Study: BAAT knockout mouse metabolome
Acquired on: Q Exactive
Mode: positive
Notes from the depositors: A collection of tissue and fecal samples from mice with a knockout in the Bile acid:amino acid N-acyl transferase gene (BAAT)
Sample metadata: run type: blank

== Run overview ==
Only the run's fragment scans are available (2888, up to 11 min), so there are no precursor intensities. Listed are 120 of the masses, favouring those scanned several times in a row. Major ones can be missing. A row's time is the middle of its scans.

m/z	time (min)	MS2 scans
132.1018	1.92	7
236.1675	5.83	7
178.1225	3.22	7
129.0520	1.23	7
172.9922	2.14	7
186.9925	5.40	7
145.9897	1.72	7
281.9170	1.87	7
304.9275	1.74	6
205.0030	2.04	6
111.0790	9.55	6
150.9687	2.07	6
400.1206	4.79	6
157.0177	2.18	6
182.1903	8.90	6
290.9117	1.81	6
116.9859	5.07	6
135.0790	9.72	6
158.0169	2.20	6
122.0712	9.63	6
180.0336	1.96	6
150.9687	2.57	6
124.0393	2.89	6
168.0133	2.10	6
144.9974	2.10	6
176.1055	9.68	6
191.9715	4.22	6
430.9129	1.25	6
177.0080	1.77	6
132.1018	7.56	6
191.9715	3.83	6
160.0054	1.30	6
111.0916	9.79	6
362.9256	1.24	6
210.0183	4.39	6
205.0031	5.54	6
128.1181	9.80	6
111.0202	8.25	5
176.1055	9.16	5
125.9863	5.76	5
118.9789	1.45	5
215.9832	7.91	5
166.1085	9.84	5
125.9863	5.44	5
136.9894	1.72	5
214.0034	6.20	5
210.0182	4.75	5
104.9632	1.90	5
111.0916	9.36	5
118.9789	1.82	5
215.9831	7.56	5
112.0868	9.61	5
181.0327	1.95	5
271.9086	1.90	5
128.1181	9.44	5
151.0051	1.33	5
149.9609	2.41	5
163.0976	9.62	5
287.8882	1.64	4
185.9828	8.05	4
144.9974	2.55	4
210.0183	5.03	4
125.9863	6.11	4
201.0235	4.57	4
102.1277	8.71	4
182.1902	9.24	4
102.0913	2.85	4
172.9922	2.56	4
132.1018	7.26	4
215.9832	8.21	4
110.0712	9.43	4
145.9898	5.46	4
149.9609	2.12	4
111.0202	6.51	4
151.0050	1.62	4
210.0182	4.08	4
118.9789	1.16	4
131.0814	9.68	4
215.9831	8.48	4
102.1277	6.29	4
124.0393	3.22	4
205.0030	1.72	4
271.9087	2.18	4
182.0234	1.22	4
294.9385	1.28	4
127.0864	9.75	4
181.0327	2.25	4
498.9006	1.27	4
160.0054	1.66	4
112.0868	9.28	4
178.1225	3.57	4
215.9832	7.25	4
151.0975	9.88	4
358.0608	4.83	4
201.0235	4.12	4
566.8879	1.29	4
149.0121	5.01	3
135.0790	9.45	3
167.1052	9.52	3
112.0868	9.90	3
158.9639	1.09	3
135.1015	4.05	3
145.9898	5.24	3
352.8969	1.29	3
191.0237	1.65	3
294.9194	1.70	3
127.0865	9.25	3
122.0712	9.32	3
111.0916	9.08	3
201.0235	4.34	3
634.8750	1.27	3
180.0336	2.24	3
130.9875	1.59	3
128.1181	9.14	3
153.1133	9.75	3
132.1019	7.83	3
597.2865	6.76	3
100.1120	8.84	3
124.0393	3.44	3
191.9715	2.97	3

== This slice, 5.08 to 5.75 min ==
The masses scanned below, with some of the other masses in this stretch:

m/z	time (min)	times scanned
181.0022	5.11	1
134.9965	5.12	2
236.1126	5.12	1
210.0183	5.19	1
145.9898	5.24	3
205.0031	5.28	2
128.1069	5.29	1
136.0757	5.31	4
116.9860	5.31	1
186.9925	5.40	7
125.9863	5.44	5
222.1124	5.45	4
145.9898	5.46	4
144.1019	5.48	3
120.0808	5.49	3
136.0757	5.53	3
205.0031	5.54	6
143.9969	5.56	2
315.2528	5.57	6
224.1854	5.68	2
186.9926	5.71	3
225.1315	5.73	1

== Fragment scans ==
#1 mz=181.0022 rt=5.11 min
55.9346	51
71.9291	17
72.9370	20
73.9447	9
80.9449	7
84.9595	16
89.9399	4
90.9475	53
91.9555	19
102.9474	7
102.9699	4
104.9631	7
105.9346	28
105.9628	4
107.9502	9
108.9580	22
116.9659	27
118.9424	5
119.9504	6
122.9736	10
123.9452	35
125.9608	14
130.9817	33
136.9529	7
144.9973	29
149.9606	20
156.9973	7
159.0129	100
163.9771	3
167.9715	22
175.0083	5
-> Likely inorganic or metal-containing ion. Confidence 0.80.

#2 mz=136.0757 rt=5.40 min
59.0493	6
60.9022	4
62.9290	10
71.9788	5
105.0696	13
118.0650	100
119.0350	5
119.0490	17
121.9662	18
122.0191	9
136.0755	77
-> The ion is C8H10NO+. Confidence 1.00.
Peak formulas, by exact mass: 136.0755 C8H10NO+ precursor; 119.0490 C8H7O+; 118.0650 C8H8N+; 59.0493 C3H7O+

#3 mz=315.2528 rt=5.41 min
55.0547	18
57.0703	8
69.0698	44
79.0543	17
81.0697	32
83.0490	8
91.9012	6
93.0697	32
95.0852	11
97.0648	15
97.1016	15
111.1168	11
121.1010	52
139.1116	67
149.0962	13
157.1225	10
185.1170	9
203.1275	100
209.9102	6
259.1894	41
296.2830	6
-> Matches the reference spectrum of Dibutyl sebacate. Formula C18H34O4, ion [M+H]+, structure CCCCOC(=O)CCCCCCCCC(=O)OCCCC. Regioisomers cannot be ruled out by MS2.
Peak formulas, by exact mass: 259.1894 C14H27O4+; 203.1275 C10H19O4+; 185.1170 C10H17O3+; 157.1225 C9H17O2+; 149.0962 C10H13O+; 139.1116 C9H15O+; 121.1010 C9H13+; 111.1168 C8H15+; 97.1016 C7H13+; 97.0648 C6H9O+; 95.0852 C7H11+; 93.0697 C7H9+; 83.0490 C5H7O+; 81.0697 C6H9+; 79.0543 C6H7+; 69.0698 C5H9+; 57.0703 C4H9+; 55.0547 C4H7+

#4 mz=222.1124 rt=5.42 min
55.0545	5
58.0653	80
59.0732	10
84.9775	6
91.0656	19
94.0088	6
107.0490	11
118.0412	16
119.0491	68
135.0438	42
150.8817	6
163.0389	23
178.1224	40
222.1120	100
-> The ion is C12H16NO3+. Confidence 1.00.
Peak formulas, by exact mass: 222.1120 C12H16NO3+ precursor; 178.1224 C11H16NO+; 163.0389 C9H7O3+; 135.0438 C8H7O2+; 119.0491 C8H7O+; 118.0412 C8H6O+•; 107.0490 C7H7O+; 58.0653 C3H8N+; 55.0545 C4H7+

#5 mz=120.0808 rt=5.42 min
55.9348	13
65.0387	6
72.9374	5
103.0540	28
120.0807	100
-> The ion is C8H10N+. Confidence 1.00.
Peak formulas, by exact mass: 120.0807 C8H10N+ precursor; 103.0540 C8H7+; 65.0387 C5H5+

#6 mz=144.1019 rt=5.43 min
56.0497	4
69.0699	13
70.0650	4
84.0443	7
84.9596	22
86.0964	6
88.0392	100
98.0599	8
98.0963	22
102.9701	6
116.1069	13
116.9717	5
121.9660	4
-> The ion is C7H14NO2+. Confidence 0.98.
Peak formulas, by exact mass: 116.1069 C6H14NO+; 98.0963 C6H12N+; 98.0599 C5H8NO+; 88.0392 C3H6NO2+; 86.0964 C5H12N+; 84.0443 C4H6NO+; 69.0699 C5H9+; 56.0497 C3H6N+

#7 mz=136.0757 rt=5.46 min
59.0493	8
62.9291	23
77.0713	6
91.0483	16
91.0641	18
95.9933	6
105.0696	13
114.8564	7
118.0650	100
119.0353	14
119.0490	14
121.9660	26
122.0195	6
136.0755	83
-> The ion is C8H10NO+. Confidence 1.00.
Peak formulas, by exact mass: 136.0755 C8H10NO+ precursor; 119.0490 C8H7O+; 118.0650 C8H8N+; 59.0493 C3H7O+

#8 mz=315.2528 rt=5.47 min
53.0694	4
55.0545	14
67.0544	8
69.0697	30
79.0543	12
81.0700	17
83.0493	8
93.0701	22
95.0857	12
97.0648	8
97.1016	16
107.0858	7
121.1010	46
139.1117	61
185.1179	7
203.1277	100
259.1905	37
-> [M+H]+, C18H34O4, CCCCOC(=O)CCCCCCCCC(=O)OCCCC, Dibutyl sebacate [level 2].
Peak formulas, by exact mass: 259.1905 C14H27O4+; 203.1277 C10H19O4+; 185.1179 C10H17O3+; 139.1117 C9H15O+; 121.1010 C9H13+; 107.0858 C8H11+; 97.1016 C7H13+; 97.0648 C6H9O+; 95.0857 C7H11+; 93.0701 C7H9+; 83.0493 C5H7O+; 81.0700 C6H9+; 79.0543 C6H7+; 69.0697 C5H9+; 67.0544 C5H7+; 55.0545 C4H7+

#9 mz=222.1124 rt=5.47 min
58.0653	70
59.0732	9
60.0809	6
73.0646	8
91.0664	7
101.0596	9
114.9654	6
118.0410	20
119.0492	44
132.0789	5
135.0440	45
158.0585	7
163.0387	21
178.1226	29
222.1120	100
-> The ion is C12H16NO3+. Confidence 1.00.
Peak formulas, by exact mass: 222.1120 C12H16NO3+ precursor; 178.1226 C11H16NO+; 163.0387 C9H7O3+; 135.0440 C8H7O2+; 119.0492 C8H7O+; 118.0410 C8H6O+•; 101.0596 C5H9O2+; 73.0646 C4H9O+; 60.0809 C3H10N+; 58.0653 C3H8N+

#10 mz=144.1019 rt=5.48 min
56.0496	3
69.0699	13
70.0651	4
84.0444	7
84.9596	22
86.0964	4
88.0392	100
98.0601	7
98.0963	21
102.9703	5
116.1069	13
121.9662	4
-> The ion is C7H14NO2+. Confidence 0.98.
Peak formulas, by exact mass: 116.1069 C6H14NO+; 98.0963 C6H12N+; 98.0601 C5H8NO+; 88.0392 C3H6NO2+; 86.0964 C5H12N+; 84.0444 C4H6NO+; 70.0651 C4H8N+; 69.0699 C5H9+

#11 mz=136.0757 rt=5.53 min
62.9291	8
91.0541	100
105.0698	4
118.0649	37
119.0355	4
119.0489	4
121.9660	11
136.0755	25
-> The ion is C8H10NO+. Confidence 1.00. Likely class: Benzene and substituted derivatives.
Peak formulas, by exact mass: 136.0755 C8H10NO+ precursor; 119.0489 C8H7O+; 118.0649 C8H8N+; 91.0541 C7H7+

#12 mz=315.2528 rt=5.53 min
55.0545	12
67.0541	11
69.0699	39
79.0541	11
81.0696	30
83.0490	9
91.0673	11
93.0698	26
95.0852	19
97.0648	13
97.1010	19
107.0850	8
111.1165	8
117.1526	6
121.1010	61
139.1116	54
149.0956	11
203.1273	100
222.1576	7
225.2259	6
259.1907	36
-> Level 2: Dibutyl sebacate | C18H34O4 | [M+H]+ | CCCCOC(=O)CCCCCCCCC(=O)OCCCC. Class: Lipids and lipid-like molecules > Fatty Acyls.
Peak formulas, by exact mass: 259.1907 C14H27O4+; 203.1273 C10H19O4+; 149.0956 C10H13O+; 139.1116 C9H15O+; 121.1010 C9H13+; 111.1165 C8H15+; 107.0850 C8H11+; 97.1010 C7H13+; 97.0648 C6H9O+; 95.0852 C7H11+; 93.0698 C7H9+; 83.0490 C5H7O+; 81.0696 C6H9+; 79.0541 C6H7+; 69.0699 C5H9+; 67.0541 C5H7+; 55.0545 C4H7+

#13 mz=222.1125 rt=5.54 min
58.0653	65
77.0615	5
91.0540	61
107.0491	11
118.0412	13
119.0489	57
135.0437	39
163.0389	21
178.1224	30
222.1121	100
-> The ion is C12H16NO3+. Confidence 1.00.
Peak formulas, by exact mass: 222.1121 C12H16NO3+ precursor; 178.1224 C11H16NO+; 163.0389 C9H7O3+; 135.0437 C8H7O2+; 119.0489 C8H7O+; 118.0412 C8H6O+•; 107.0491 C7H7O+; 91.0540 C7H7+; 58.0653 C3H8N+

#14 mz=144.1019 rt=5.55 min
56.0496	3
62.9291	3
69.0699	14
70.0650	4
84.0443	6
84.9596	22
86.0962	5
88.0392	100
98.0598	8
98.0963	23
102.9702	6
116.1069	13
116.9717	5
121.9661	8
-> The ion is C7H14NO2+. Confidence 0.98.
Peak formulas, by exact mass: 116.1069 C6H14NO+; 98.0963 C6H12N+; 98.0598 C5H8NO+; 88.0392 C3H6NO2+; 86.0962 C5H12N+; 84.0443 C4H6NO+; 69.0699 C5H9+

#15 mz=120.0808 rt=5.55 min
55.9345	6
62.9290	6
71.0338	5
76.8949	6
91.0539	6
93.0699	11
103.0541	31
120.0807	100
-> The ion is C8H10N+. Confidence 1.00.
Peak formulas, by exact mass: 120.0807 C8H10N+ precursor; 103.0541 C8H7+; 93.0699 C7H9+; 91.0539 C7H7+

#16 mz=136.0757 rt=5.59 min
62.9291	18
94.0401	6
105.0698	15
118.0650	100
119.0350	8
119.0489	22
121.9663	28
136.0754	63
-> The ion is C8H10NO+. Confidence 1.00.
Peak formulas, by exact mass: 136.0754 C8H10NO+ precursor; 119.0489 C8H7O+; 118.0650 C8H8N+

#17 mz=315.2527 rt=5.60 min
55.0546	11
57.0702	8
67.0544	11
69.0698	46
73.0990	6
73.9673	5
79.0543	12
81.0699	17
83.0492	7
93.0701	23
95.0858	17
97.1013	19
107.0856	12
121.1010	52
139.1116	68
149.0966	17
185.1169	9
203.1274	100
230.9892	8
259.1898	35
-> [M+H]+, C18H34O4, C(CCCCC(=O)OCCCC)CCCC(=O)OCCCC, Dibutyl sebacate [level 2]. (Lipids and lipid-like molecules > Fatty Acyls).
Peak formulas, by exact mass: 259.1898 C14H27O4+; 203.1274 C10H19O4+; 185.1169 C10H17O3+; 149.0966 C10H13O+; 139.1116 C9H15O+; 121.1010 C9H13+; 107.0856 C8H11+; 97.1013 C7H13+; 95.0858 C7H11+; 93.0701 C7H9+; 83.0492 C5H7O+; 81.0699 C6H9+; 79.0543 C6H7+; 69.0698 C5H9+; 67.0544 C5H7+; 57.0702 C4H9+; 55.0546 C4H7+

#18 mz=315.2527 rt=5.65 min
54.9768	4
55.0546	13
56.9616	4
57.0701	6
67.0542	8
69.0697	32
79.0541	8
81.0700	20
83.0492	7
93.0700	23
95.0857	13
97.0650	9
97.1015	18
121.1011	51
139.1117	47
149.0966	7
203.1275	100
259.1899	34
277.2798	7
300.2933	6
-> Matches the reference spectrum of Dibutyl sebacate. Formula C18H34O4, ion [M+H]+, structure CCCCOC(=O)CCCCCCCCC(=O)OCCCC.
Peak formulas, by exact mass: 259.1899 C14H27O4+; 203.1275 C10H19O4+; 149.0966 C10H13O+; 139.1117 C9H15O+; 121.1011 C9H13+; 97.1015 C7H13+; 97.0650 C6H9O+; 95.0857 C7H11+; 93.0700 C7H9+; 83.0492 C5H7O+; 81.0700 C6H9+; 79.0541 C6H7+; 69.0697 C5H9+; 67.0542 C5H7+; 57.0701 C4H9+; 55.0546 C4H7+

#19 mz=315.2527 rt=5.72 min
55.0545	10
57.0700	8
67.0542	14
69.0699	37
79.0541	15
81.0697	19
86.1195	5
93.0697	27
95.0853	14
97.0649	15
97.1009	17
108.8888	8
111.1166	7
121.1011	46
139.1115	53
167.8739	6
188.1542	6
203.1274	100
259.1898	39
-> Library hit: Dibutyl sebacate; C18H34O4; [M+H]+; C(CCC)OC(=O)CCCCCCCCC(=O)OCCCC.
Peak formulas, by exact mass: 259.1898 C14H27O4+; 203.1274 C10H19O4+; 139.1115 C9H15O+; 121.1011 C9H13+; 111.1166 C8H15+; 97.1009 C7H13+; 97.0649 C6H9O+; 95.0853 C7H11+; 93.0697 C7H9+; 81.0697 C6H9+; 79.0541 C6H7+; 69.0699 C5H9+; 67.0542 C5H7+; 57.0700 C4H9+; 55.0545 C4H7+

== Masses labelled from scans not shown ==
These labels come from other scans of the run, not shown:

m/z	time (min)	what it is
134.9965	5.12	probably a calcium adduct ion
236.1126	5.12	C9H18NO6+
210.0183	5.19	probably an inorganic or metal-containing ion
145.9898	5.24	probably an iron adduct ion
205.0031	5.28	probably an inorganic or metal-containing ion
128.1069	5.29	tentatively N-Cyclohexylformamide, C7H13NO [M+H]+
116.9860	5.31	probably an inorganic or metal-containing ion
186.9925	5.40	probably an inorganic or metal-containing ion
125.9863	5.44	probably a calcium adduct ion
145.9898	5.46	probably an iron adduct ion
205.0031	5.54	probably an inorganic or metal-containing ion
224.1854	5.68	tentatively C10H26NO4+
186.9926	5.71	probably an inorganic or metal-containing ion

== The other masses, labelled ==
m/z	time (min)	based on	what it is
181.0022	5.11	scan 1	probably an inorganic or metal-containing ion
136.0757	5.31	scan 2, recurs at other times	C8H10NO+ (perhaps background, or a peak's tail)
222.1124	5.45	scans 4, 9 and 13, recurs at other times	C12H16NO3+ (perhaps background, or a peak's tail)
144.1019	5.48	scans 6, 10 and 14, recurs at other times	C7H14NO2+ (perhaps background, or a peak's tail)
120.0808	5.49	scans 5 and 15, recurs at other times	C8H10N+ (perhaps background, or a peak's tail)
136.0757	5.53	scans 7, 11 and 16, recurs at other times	C8H10NO+ (perhaps background, or a peak's tail)
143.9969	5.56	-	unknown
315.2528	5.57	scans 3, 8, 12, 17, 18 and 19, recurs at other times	putatively Dibutyl sebacate, C18H34O4 [M+H]+, usually a lab contaminant (perhaps background, or a peak's tail)
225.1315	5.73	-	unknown